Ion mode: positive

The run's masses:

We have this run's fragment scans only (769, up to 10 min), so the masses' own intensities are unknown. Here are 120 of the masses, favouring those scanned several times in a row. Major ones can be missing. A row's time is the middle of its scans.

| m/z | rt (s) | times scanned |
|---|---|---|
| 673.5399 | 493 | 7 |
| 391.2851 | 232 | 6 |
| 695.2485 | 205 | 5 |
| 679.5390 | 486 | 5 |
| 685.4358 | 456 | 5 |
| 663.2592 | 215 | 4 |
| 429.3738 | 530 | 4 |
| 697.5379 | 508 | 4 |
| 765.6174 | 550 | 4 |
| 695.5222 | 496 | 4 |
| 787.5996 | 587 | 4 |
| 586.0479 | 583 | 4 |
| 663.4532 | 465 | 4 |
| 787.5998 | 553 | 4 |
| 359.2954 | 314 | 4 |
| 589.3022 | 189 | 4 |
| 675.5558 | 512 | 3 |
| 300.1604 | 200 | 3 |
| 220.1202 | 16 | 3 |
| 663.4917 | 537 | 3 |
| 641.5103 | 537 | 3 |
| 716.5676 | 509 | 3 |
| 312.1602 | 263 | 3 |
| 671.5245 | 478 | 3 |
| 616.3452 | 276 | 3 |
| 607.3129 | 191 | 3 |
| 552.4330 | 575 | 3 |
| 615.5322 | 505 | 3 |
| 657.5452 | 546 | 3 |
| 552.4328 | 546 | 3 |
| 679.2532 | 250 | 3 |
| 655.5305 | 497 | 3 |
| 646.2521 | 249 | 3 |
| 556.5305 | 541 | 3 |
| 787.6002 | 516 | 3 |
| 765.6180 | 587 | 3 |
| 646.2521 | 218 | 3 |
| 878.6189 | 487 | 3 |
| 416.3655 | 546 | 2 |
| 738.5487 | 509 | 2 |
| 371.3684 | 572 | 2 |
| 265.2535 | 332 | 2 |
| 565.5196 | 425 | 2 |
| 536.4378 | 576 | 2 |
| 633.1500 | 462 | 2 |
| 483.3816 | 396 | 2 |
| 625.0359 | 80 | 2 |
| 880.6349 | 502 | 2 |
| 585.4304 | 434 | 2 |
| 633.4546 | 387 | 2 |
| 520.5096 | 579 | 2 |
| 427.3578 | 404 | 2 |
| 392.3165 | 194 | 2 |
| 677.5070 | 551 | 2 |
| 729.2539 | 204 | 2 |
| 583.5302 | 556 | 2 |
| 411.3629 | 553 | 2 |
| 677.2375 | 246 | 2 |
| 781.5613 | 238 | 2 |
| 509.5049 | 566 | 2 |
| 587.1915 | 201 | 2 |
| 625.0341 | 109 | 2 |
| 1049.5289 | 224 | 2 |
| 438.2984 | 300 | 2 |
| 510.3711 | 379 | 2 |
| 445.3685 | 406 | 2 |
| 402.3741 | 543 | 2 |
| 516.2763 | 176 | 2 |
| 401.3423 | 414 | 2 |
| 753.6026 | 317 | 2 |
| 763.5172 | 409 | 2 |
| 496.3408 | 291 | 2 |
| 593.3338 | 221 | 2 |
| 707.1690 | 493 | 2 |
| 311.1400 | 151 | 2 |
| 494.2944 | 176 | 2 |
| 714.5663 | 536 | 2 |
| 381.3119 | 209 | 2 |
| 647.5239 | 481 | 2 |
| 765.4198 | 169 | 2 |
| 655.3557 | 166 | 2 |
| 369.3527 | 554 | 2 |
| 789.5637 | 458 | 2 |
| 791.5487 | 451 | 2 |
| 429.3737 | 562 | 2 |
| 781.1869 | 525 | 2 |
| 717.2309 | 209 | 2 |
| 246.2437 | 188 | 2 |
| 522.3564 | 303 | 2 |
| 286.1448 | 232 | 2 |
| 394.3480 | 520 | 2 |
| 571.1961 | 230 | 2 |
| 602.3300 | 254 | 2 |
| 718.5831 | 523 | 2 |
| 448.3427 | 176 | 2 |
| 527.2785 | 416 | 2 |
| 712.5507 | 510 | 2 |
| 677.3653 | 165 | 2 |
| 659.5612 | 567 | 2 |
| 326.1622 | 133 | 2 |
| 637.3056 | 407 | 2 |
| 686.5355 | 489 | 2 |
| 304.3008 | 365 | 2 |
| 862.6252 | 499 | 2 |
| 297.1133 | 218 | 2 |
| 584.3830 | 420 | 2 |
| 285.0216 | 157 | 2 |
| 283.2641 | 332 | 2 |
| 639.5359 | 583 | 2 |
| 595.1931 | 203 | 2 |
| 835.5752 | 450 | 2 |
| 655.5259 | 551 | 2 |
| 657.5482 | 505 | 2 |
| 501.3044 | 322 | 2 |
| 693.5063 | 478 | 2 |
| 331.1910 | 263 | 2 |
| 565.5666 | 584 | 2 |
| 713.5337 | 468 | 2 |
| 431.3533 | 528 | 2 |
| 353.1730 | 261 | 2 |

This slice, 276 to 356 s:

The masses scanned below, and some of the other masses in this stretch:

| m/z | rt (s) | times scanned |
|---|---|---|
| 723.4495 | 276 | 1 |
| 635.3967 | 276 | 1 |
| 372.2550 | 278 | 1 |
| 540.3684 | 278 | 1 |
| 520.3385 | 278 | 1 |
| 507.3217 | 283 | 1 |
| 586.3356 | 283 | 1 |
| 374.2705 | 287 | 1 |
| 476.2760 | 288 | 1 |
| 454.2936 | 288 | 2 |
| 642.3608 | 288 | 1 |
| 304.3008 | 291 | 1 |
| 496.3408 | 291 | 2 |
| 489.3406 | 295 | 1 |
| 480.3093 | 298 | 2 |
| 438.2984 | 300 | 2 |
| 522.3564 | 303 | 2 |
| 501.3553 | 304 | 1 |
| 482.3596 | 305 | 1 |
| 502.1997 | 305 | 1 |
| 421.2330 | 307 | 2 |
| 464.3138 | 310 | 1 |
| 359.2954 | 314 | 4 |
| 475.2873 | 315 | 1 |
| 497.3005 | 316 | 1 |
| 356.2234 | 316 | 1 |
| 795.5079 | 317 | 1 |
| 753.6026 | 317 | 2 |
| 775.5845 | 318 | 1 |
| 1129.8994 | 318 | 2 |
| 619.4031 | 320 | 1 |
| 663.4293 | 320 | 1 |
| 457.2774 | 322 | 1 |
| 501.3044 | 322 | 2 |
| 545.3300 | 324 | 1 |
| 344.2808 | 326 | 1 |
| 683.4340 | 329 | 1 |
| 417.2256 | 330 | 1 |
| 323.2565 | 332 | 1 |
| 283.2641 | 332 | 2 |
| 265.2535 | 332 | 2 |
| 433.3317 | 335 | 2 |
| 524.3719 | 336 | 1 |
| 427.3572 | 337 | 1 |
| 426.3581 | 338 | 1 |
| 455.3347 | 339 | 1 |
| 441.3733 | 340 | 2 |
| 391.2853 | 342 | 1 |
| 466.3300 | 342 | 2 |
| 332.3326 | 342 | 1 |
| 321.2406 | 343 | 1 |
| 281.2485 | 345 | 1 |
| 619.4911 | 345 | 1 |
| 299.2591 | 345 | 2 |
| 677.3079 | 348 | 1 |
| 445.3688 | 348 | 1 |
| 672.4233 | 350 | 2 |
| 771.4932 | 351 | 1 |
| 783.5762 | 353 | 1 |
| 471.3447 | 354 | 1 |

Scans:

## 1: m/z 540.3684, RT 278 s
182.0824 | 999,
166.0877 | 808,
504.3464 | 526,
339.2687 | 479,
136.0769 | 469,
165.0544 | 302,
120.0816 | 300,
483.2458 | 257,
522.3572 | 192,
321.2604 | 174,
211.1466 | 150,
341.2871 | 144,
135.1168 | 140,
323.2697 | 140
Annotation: [M+H]+ of C33H49NO5; a weak lead is Phenylalanine conjugated chenodeoxycholic acid, CC(CCC(=O)NC(Cc1ccccc1)C(=O)O)C1CCC2C3C(O)CC4CC(O)CCC4(C)C3CCC12C or something close to it. Confidence 0.63. Class: Steroids and steroid derivatives.
Fragment ions:
  341.2871: C24H37O+
  339.2687: C24H35O+
  321.2604: C24H33+
  182.0824: C9H12NO3+
  166.0877: C9H12NO2+
  136.0769: C8H10NO+
  135.1168: C10H15+
  120.0816: C8H10N+
Structure candidates for C33H49NO5 [M+H]+, most likely first:
  Phenylalanine conjugated chenodeoxycholic acid, CC(CCC(=O)NC(Cc1ccccc1)C(=O)O)C1CCC2C3C(O)CC4CC(O)CCC4(C)C3CCC12C, p=24%
  tyrosinolithocholic acid, CC(CCC(=O)NC(Cc1ccc(O)cc1)C(=O)O)C1CCC2C3CCC4CC(O)CCC4(C)C3CCC12C, p=14%
  CC(CCC(=O)NC(CC(=O)O)c1ccccc1)C1CCC2C3C(O)CC4CC(O)CCC4(C)C3CCC12C, p=4%
  Phe-DCA, CC(CCC(=O)NC(Cc1ccccc1)C(=O)O)C1CCC2C3CCC4CC(O)CCC4(C)C3CC(O)C12C, p=4%
  something else, p=54%

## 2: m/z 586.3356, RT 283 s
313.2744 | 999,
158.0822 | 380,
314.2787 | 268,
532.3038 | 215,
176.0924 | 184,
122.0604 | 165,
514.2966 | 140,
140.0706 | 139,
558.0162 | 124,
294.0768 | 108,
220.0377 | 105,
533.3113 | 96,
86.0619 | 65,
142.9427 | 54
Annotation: Tentative composition C26H53NO11P+. Confidence 0.72.
Fragment ions:
  533.3113: C23H50O11P+
  514.2966: C26H45NO7P+
  313.2744: C19H37O3+
  220.0377: C7H11NO5P+
  176.0924: C7H14NO4+
  158.0822: C7H12NO3+
  140.0706: C7H10NO2+
  122.0604: C7H8NO+

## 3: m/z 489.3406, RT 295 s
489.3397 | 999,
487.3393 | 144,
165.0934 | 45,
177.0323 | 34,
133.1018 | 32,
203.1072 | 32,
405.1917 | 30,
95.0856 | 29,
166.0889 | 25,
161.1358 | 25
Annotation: Small ions: 133.1018 C10H13+, 95.0856 C7H11+.

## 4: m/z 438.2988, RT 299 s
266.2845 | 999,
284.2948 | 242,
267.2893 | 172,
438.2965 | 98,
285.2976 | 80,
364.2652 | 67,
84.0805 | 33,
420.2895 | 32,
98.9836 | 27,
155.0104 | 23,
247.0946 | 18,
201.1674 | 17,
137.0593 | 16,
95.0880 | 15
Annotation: Probably LPE O-16:1, C21H44NO6P, as [M+H]+. A better scan would help confirm this. Confidence 0.87.
Fragment ions:
  438.2965: C21H45NO6P+ precursor
  266.2845: C18H36N+

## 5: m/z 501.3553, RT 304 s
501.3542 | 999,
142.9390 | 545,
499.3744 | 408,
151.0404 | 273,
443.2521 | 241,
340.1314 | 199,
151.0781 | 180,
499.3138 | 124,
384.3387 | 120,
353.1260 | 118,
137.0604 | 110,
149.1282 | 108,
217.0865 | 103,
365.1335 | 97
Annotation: No confident match or formula.

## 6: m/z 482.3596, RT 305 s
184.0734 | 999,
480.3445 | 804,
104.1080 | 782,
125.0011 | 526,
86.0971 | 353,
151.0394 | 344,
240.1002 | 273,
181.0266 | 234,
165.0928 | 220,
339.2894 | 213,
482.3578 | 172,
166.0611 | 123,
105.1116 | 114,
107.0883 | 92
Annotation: Probably LPC O-16:0, C24H52NO6P, as [M+H]+. Confidence 0.72.
Fragment ions:
  482.3578: C24H53NO6P+ precursor
  240.1002: C8H19NO5P+
  184.0734: C5H15NO4P+
  181.0266: C5H10O5P+
  165.0928: C10H13O2+
  151.0394: C8H7O3+
  125.0011: C2H6O4P+
  104.1080: C5H14NO+
  86.0971: C5H12N+

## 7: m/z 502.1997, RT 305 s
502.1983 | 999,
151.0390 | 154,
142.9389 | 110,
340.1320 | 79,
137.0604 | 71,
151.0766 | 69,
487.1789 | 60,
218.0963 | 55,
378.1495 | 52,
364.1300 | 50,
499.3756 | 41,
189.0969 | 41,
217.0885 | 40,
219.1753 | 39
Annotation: Unknown.

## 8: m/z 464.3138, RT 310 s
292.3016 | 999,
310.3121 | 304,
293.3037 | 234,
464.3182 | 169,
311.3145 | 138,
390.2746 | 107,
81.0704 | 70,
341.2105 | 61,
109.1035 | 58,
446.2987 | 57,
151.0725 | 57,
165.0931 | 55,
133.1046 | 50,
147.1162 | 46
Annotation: Likely formula C23H46NO6P ([M+H]+, ion C23H47NO6P+). Confidence 0.90. Class: Glycerophospholipids. A better scan would help confirm this.
Fragment ions:
  464.3182: C23H47NO6P+ precursor
  341.2105: C15H34O6P+
  310.3121: C20H40NO+
  292.3016: C20H38N+
  81.0704: C6H9+
Structure candidates for C23H46NO6P [M+H]+, most likely first:
  CCCCCC=CCC=CCCCCCCCCNCCOP(=O)(O)OCC(O)CO (in silico), p=12%
  something else, p=88%

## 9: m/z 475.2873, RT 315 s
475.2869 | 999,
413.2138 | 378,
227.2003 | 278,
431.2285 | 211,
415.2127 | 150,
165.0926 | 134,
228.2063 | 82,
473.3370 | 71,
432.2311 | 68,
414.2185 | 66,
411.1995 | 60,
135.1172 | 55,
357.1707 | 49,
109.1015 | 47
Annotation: Small ions: 165.0926 C10H13O2+, 135.1172 C10H15+, 109.1015 C8H13+.

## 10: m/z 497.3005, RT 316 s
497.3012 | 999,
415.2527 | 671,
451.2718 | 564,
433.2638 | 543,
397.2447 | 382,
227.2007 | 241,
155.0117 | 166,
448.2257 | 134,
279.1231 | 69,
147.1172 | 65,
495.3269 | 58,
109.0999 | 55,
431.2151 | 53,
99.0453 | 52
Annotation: Small ions: 147.1172 C11H15+, 99.0453 C5H7O2+.

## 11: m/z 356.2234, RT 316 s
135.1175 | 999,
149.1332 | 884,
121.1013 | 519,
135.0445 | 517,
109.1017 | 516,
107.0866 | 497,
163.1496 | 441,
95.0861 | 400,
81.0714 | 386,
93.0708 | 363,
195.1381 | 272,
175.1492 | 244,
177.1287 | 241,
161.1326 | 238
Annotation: Ion formula C22H30NO3+; adduct and structure open. Confidence 0.94. Class: Benzodioxoles. A better scan would help confirm this.
Fragment ions:
  195.1381: C12H19O2+
  177.1287: C12H17O+
  175.1492: C13H19+
  163.1496: C12H19+
  161.1326: C12H17+
  149.1332: C11H17+
  135.1175: C10H15+
  135.0445: C8H7O2+
  121.1013: C9H13+
  109.1017: C8H13+
  107.0866: C8H11+
  95.0861: C7H11+
  93.0708: C7H9+

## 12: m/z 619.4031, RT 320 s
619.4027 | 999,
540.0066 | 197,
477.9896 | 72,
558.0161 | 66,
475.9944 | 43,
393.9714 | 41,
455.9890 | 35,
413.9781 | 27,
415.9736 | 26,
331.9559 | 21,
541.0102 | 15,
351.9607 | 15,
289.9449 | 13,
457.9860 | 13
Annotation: Tentative composition C30H60NaO11+.

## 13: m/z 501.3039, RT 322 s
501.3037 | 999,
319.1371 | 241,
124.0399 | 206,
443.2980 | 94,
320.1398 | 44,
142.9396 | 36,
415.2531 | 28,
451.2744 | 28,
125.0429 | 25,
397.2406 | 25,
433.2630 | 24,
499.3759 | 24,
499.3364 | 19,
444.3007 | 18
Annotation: Ion formula C24H46NaO9+; adduct and structure open. A better scan would help confirm this.

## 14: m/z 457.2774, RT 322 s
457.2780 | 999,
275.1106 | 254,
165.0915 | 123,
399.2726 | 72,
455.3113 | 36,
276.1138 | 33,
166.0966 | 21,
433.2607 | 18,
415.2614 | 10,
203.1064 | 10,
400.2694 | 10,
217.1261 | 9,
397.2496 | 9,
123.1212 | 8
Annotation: [M+Na]+ of C22H42O8; a weak lead is CCCCCCCCCCCC(=O)OCCOCCOCCOCCOCC(=O)O or something close to it. Confidence 0.62. Class: Carboxylic acids and derivatives. A better scan would help confirm this.
Fragment ions:
  457.2780: C22H42NaO8+ precursor
  399.2726: C20H40NaO6+
  275.1106: C10H20NaO7+
  165.0915: C10H13O2+

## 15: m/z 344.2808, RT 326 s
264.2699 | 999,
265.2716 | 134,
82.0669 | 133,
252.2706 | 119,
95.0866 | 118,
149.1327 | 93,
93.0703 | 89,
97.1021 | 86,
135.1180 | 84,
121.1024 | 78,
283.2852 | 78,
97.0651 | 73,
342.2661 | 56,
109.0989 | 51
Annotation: Tentative composition C19H38NO4+. Confidence 0.79.
Fragment ions:
  264.2699: C18H34N+
  252.2706: C17H34N+
  149.1327: C11H17+
  135.1180: C10H15+
  121.1024: C9H13+
  97.1021: C7H13+
  97.0651: C6H9O+
  95.0866: C7H11+
  93.0703: C7H9+

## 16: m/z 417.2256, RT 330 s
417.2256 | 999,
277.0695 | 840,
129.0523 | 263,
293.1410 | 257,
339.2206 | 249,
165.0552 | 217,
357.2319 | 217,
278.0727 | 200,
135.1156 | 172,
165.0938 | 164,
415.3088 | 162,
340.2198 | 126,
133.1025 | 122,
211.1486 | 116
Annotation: Likely formula C22H34O6 ([M+Na]+, ion C22H34NaO6+). A better scan would help confirm this. Confidence 0.91.
Fragment ions:
  417.2256: C22H34NaO6+ precursor
  293.1410: C16H21O5+
  277.0695: C12H14NaO6+
  211.1486: C16H19+
  165.0552: C9H9O3+
  133.1025: C10H13+
  129.0523: C4H10NaO3+
Structure candidates for C22H34O6 [M+Na]+, most likely first:
  CCCCCCCCCCOC(=O)c1ccccc1C(=O)OCCOCCO, p=43%
  something else, p=57%

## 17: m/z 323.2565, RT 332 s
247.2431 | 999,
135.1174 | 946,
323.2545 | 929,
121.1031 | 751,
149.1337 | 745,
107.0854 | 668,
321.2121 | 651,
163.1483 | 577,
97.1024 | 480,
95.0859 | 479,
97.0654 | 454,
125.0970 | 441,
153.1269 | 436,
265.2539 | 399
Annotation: Small ions: 163.1483 C12H19+, 107.0854 C8H11+, 97.1024 C7H13+, 97.0654 C6H9O+, 95.0859 C7H11+.

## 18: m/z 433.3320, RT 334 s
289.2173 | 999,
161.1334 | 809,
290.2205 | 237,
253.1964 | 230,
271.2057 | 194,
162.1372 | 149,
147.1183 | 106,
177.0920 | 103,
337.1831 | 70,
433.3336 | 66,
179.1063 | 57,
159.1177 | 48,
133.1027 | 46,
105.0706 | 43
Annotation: [M+H]+ of C27H44O4; probably Chlorogenin, CC1CCC2(OC1)OC1CC3C4CC(O)C5CC(O)CCC5(C)C4CCC3(C)C1C2C or a near isomer. Confidence 0.86. Class: Prenol lipids.
Fragment ions:
  433.3336: C27H45O4+ precursor
  289.2173: C19H29O2+
  177.0920: C11H13O2+
  161.1334: C12H17+
  159.1177: C12H15+
  147.1183: C11H15+
  133.1027: C10H13+
  105.0706: C8H9+

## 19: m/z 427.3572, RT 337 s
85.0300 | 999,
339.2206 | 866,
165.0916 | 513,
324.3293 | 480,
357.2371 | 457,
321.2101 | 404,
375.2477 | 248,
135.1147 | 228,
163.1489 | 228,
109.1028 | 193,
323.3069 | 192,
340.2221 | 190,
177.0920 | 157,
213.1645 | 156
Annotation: Ion formula C29H47O2+; adduct and structure open. A better scan would help confirm this. Much of the strong signal is not assigned to this ion.

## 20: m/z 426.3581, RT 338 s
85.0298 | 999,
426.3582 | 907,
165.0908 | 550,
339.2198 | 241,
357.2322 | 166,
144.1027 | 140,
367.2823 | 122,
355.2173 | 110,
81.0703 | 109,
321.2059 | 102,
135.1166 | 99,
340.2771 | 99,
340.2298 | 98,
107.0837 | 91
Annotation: Ion formula C25H48NO4+; adduct and structure open.

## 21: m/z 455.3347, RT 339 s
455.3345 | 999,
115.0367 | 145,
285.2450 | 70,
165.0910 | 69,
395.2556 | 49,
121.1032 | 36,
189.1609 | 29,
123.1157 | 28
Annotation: Tentative composition C24H48NaO6+. Confidence 0.72.
Fragment ions:
  455.3345: C24H48NaO6+ precursor
  285.2450: C17H33O3+
  165.0910: C10H13O2+
  115.0367: C3H8NaO3+
Structure candidates for C24H48O6 [M+Na]+, most likely first:
  Octadecyl D-glucoside, CCCCCCCCCCCCCCCCCCOC1OC(CO)C(O)C(O)C1O, p=16%
  2-(hydroxymethyl)-6-(16-methylheptadecoxy)oxane-3,4,5-triol, CC(C)CCCCCCCCCCCCCCCOC1OC(CO)C(O)C(O)C1O, p=7%
  something else, p=77%

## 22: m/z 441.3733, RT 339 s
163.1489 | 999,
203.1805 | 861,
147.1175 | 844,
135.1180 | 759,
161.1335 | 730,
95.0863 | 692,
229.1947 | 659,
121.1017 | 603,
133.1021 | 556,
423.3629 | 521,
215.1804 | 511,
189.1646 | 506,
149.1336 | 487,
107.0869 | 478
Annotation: Ion formula C30H49O2+; adduct and structure open. Confidence 1.00. Class: Prenol lipids.
Fragment ions:
  423.3629: C30H47O+
  215.1804: C16H23+
  203.1805: C15H23+
  189.1646: C14H21+
  163.1489: C12H19+
  161.1335: C12H17+
  149.1336: C11H17+
  147.1175: C11H15+
  135.1180: C10H15+
  133.1021: C10H13+
  121.1017: C9H13+
  107.0869: C8H11+
  95.0863: C7H11+

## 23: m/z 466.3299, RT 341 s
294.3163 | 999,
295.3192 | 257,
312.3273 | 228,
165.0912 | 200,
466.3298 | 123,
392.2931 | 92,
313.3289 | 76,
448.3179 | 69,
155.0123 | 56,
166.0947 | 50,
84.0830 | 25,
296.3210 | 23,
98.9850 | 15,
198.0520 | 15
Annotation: Likely formula C23H48NO6P ([M+H]+, ion C23H49NO6P+). Confidence 0.97. Class: Glycerophospholipids.
Fragment ions:
  466.3298: C23H49NO6P+ precursor
  392.2931: C20H43NO4P+
  312.3273: C20H42NO+
  294.3163: C20H40N+
  165.0912: C10H13O2+
  155.0123: C3H8O5P+
Structure candidates for C23H48NO6P [M+H]+, most likely first:
  CCCCCCCCC=CCCCCCCCCNCCOP(=O)(O)OCC(O)CO (in silico), p=9%
  something else, p=91%

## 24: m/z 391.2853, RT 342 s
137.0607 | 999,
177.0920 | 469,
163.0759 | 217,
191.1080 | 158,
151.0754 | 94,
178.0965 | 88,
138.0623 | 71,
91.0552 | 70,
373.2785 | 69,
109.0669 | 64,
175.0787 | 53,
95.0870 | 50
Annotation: Ion formula C24H39O4+; adduct and structure open. Confidence 0.99.
Fragment ions:
  191.1080: C12H15O2+
  177.0920: C11H13O2+
  163.0759: C10H11O2+
  151.0754: C9H11O2+
  137.0607: C8H9O2+
  95.0870: C7H11+
  91.0552: C7H7+

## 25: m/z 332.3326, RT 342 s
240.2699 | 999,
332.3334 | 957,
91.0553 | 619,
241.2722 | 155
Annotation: Benzyl-dimethyl-tetradecylammonium, CCCCCCCCCCCCCC[N+](C)(C)Cc1ccccc1 or a close isomer (C23H42N, [M]+). Confidence 0.97. Class: Benzene and substituted derivatives.
Fragment ions:
  332.3334: C23H42N+ precursor
  240.2699: C16H34N+
  91.0553: C7H7+

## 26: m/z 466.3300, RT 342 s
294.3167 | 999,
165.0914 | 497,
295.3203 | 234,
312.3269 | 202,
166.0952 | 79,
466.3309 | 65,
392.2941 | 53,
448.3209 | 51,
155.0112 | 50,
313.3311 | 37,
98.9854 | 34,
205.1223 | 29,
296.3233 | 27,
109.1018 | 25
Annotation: Likely formula C23H48NO6P ([M+H]+, ion C23H49NO6P+). Confidence 0.94. Class: Glycerophospholipids.
Fragment ions:
  466.3309: C23H49NO6P+ precursor
  448.3209: C23H47NO5P+
  392.2941: C20H43NO4P+
  312.3269: C20H42NO+
  294.3167: C20H40N+
  165.0914: C10H13O2+
  155.0112: C3H8O5P+
Structure candidates for C23H48NO6P [M+H]+, most likely first:
  CCCCCCCCC=CCCCCCCCCNCCOP(=O)(O)OCC(O)CO (in silico), p=9%
  something else, p=91%

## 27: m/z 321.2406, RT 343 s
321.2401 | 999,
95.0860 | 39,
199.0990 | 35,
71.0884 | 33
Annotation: Tentative composition C18H34NaO3+.

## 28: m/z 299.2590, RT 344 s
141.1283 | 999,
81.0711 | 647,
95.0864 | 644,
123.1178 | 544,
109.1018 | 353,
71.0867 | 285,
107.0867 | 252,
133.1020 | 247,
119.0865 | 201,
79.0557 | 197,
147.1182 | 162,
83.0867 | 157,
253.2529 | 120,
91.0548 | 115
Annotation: Tentatively 10-Oxooctadecanoic acid, CCCCCCCCC(=O)CCCCCCCCC(=O)O (C18H34O3, [M+H]+). Confidence 0.65. Class: Fatty Acyls.
Fragment ions:
  253.2529: C17H33O+
  147.1182: C11H15+
  141.1283: C9H17O+
  133.1020: C10H13+
  123.1178: C9H15+
  119.0865: C9H11+
  109.1018: C8H13+
  107.0867: C8H11+
  95.0864: C7H11+
  91.0548: C7H7+
  83.0867: C6H11+
  81.0711: C6H9+
  71.0867: C5H11+
Structure candidates for C18H34O3 [M+H]+, most likely first:
  10-Oxooctadecanoic acid, CCCCCCCCC(=O)CCCCCCCCC(=O)O, p=65%
  something else, p=35%

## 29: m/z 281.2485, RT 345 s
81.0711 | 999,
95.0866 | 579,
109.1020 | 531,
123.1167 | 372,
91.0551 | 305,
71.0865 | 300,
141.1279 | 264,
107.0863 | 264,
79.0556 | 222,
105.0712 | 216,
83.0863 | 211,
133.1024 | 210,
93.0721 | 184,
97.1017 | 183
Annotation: Appears at about the same time as scan 28, and together they fit one molecule, C18H34O3, as [M+H]+ there and [M+H-H2O]+ here. That would make the ion C18H33O2+.
Fragment ions:
  141.1279: C9H17O+
  133.1024: C10H13+
  123.1167: C9H15+
  109.1020: C8H13+
  107.0863: C8H11+
  105.0712: C8H9+
  97.1017: C7H13+
  95.0866: C7H11+
  91.0551: C7H7+
  83.0863: C6H11+
  81.0711: C6H9+
  79.0556: C6H7+
  71.0865: C5H11+

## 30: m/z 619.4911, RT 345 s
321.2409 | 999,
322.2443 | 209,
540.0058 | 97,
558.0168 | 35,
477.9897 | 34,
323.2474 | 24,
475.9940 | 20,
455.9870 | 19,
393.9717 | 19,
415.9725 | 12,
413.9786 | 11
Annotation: Comes out with scan 28, and the two masses fit one molecule, C18H34O3, as [M+H]+ there and [2M+Na]+ here. The ion is then C36H68NaO6+.
Fragment ions:
  321.2409: C18H34NaO3+

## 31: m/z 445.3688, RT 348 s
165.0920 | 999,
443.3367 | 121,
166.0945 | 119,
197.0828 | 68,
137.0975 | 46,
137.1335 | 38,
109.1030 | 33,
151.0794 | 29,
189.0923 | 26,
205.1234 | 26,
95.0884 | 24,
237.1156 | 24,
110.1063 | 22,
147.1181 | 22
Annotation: Likely formula C29H48O3 ([M+H]+, ion C29H49O3+). Confidence 0.79. Class: Prenol lipids. A better scan would help confirm this.
Fragment ions:
  165.0920: C10H13O2+
  137.0975: C9H13O+
Structure candidates for C29H48O3 [M+H]+, most likely first:
  Cc1c(C)c2c(c(C)c1O)CCC(C)(CCCC(C)CCCC(C)CCCC(C)C=O)O2 (in silico), p=7%
  Cc1c(C)c2c(c(C)c1O)CC(=O)C(C)(CCCC(C)CCCC(C)CCCC(C)C)O2, p=4%
  Cc1c(C)c2c(c(C)c1O)CCC(C)(CCCC(C)CCCC(C)CCCC1(C)CO1)O2 (in silico), p=3%
  something else, p=86%

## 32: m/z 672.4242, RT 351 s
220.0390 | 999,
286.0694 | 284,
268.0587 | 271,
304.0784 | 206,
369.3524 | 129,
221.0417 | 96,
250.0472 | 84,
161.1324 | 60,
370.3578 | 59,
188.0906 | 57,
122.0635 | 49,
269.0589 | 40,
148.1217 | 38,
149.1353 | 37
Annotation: Tentative composition C35H63NO9P+. Confidence 0.66.
Fragment ions:
  369.3524: C27H45+
  286.0694: C8H17NO8P+
  268.0587: C8H15NO7P+
  220.0390: C7H11NO5P+

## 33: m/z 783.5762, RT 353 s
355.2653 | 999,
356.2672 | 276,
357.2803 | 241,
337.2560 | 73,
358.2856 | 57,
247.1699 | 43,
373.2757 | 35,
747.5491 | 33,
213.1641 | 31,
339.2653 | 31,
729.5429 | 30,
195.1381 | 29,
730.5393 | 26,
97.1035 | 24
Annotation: [M+H]+ of C48H78O8; a weak lead is CC(CCC(=O)O)C1CCC2C3C(O)CC4CC(OC(=O)CCC(C)C5CCC6C7C(O)CC8CC(O)CCC8(C)C7CC(O)C56C)CCC4(C)C3CCC12C or something close to it. Confidence 0.51.
Fragment ions:
  357.2803: C24H37O2+
  355.2653: C24H35O2+
  337.2560: C24H33O+
  247.1699: C16H23O2+
Structure candidates for C48H78O8 [M+H]+, most likely first:
  CC(CCC(=O)O)C1CCC2C3C(O)CC4CC(OC(=O)CCC(C)C5CCC6C7C(O)CC8CC(O)CCC8(C)C7CC(O)C56C)CCC4(C)C3CCC12C, p=25%
  CC(CCC(=O)OC1CCC2(C)C(C1)CC(O)C1C2CC(O)C2(C)C(C(C)CCC(=O)O)CCC12)C1CCC2C3CCC4CC(O)CCC4(C)C3CC(O)C12C, p=12%
  CC(CCC(=O)OC1CCC2(C)C(C1)CC(O)C1C2CC(O)C2(C)C(C(C)CCC(=O)O)CCC12)C1CCC2C3C(O)CC4CC(O)CCC4(C)C3CCC12C, p=7%
  something else, p=56%

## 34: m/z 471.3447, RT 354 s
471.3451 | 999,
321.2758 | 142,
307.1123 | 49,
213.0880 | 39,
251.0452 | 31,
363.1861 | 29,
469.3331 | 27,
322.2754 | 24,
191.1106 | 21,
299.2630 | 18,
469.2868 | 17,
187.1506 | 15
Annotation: Tentative composition C28H48NaO4+. A better scan would help confirm this.

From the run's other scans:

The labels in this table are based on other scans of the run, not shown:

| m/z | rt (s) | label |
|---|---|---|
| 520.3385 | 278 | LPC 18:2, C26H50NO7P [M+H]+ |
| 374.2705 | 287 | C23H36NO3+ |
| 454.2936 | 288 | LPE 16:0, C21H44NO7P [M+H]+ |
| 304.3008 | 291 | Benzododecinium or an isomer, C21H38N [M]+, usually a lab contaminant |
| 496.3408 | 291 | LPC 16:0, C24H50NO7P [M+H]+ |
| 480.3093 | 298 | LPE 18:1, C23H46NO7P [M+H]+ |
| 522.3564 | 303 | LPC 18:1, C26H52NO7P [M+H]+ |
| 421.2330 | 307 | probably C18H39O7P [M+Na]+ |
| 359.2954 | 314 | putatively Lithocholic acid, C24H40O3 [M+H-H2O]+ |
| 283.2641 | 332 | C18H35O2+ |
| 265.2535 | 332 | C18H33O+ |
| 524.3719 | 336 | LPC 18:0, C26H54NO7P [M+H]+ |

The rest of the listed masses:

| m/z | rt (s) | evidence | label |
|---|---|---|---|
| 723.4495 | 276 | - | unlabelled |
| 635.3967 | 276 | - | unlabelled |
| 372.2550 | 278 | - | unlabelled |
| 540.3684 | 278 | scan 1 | tentatively Phenylalanine conjugated chenodeoxycholic acid or an isomer, C33H49NO5 [M+H]+ |
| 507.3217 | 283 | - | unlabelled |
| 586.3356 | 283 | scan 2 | tentatively C26H53NO11P+ |
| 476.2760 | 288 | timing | probably [M+Na]+ of the molecule that gives 454.2936 (LPE 16:0) |
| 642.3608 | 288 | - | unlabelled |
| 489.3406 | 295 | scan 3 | unlabelled |
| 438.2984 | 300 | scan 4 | likely LPE O-16:1, C21H44NO6P [M+H]+ |
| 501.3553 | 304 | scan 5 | unlabelled |
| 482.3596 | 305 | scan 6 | likely LPC O-16:0, C24H52NO6P [M+H]+ |
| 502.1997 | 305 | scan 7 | unlabelled |
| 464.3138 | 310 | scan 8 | probably C23H46NO6P [M+H]+ |
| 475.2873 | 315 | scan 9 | unlabelled |
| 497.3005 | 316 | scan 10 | unlabelled |
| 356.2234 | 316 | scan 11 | probably C22H30NO3+ |
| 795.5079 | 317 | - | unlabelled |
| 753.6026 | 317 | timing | probably [2M+H]+ of the molecule that gives 359.2954 (putatively Lithocholic acid) |
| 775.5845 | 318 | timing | probably [2M+Na]+ of the molecule that gives 359.2954 (putatively Lithocholic acid) |
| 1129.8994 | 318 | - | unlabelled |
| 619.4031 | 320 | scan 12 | tentatively C30H60NaO11+ |
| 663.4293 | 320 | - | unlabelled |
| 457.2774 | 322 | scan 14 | tentatively CCCCCCCCCCCC(=O)OCCOCCOCCOCCOCC(=O)O or an isomer, C22H42O8 [M+Na]+, usually a lab contaminant |
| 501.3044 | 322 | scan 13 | probably C24H46NaO9+ |
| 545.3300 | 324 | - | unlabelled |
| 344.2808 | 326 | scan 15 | tentatively C19H38NO4+ |
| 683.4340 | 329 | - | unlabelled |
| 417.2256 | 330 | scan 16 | probably C22H34O6 [M+Na]+ |
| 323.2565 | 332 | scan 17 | unlabelled |
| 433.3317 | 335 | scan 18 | likely Chlorogenin or an isomer, C27H44O4 [M+H]+ |
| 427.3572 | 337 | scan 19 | probably C29H47O2+ (the spectrum may be mixed) |
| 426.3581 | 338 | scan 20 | probably C25H48NO4+ |
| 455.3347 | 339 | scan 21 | tentatively C24H48NaO6+ |
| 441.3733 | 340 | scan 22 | C30H49O2+ |
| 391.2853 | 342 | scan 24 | C24H39O4+ |
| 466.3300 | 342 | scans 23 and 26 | probably C23H48NO6P [M+H]+ |
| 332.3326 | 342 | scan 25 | Benzyl-dimethyl-tetradecylammonium or an isomer, C23H42N [M]+, usually a lab contaminant |
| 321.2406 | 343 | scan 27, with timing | probably [M+Na]+ of the molecule that gives 299.2591 (tentatively 10-Oxooctadecanoic acid) |
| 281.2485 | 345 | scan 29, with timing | probably [M+H-H2O]+ of the molecule that gives 299.2591 (tentatively 10-Oxooctadecanoic acid) |
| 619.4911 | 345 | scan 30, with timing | probably [2M+Na]+ of the molecule that gives 299.2591 (tentatively 10-Oxooctadecanoic acid) |
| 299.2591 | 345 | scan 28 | tentatively 10-Oxooctadecanoic acid, C18H34O3 [M+H]+ |
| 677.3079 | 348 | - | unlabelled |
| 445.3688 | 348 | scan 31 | probably C29H48O3 [M+H]+ |
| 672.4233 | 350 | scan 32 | tentatively C35H63NO9P+ |
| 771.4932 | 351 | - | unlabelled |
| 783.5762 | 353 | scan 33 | tentatively CC(CCC(=O)O)C1CCC2C3C(O)CC4CC(OC(=O)CCC(C)C5CCC6C7C(O)CC8CC(O)CCC8(C)C7CC(O)C56C)CCC4(C)C3CCC12C or an isomer, C48H78O8 [M+H]+ |
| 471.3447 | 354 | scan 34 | tentatively C28H48NaO4+ |

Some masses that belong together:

- At 288 s, 2 masses probably come from one molecule, LPE 16:0 (C21H44NO7P): 454.2936 [M+H]+ and 476.2760 [M+Na]+.
- At 314 s, 3 masses probably come from one molecule, putatively Lithocholic acid (C24H40O3): 359.2954 [M+H-H2O]+, 753.6026 [2M+H]+ and 775.5845 [2M+Na]+.
- At 345 s, 4 masses probably come from one molecule, tentatively 10-Oxooctadecanoic acid (C18H34O3): 299.2591 [M+H]+, 321.2406 [M+Na]+, 281.2485 [M+H-H2O]+ and 619.4911 [2M+Na]+.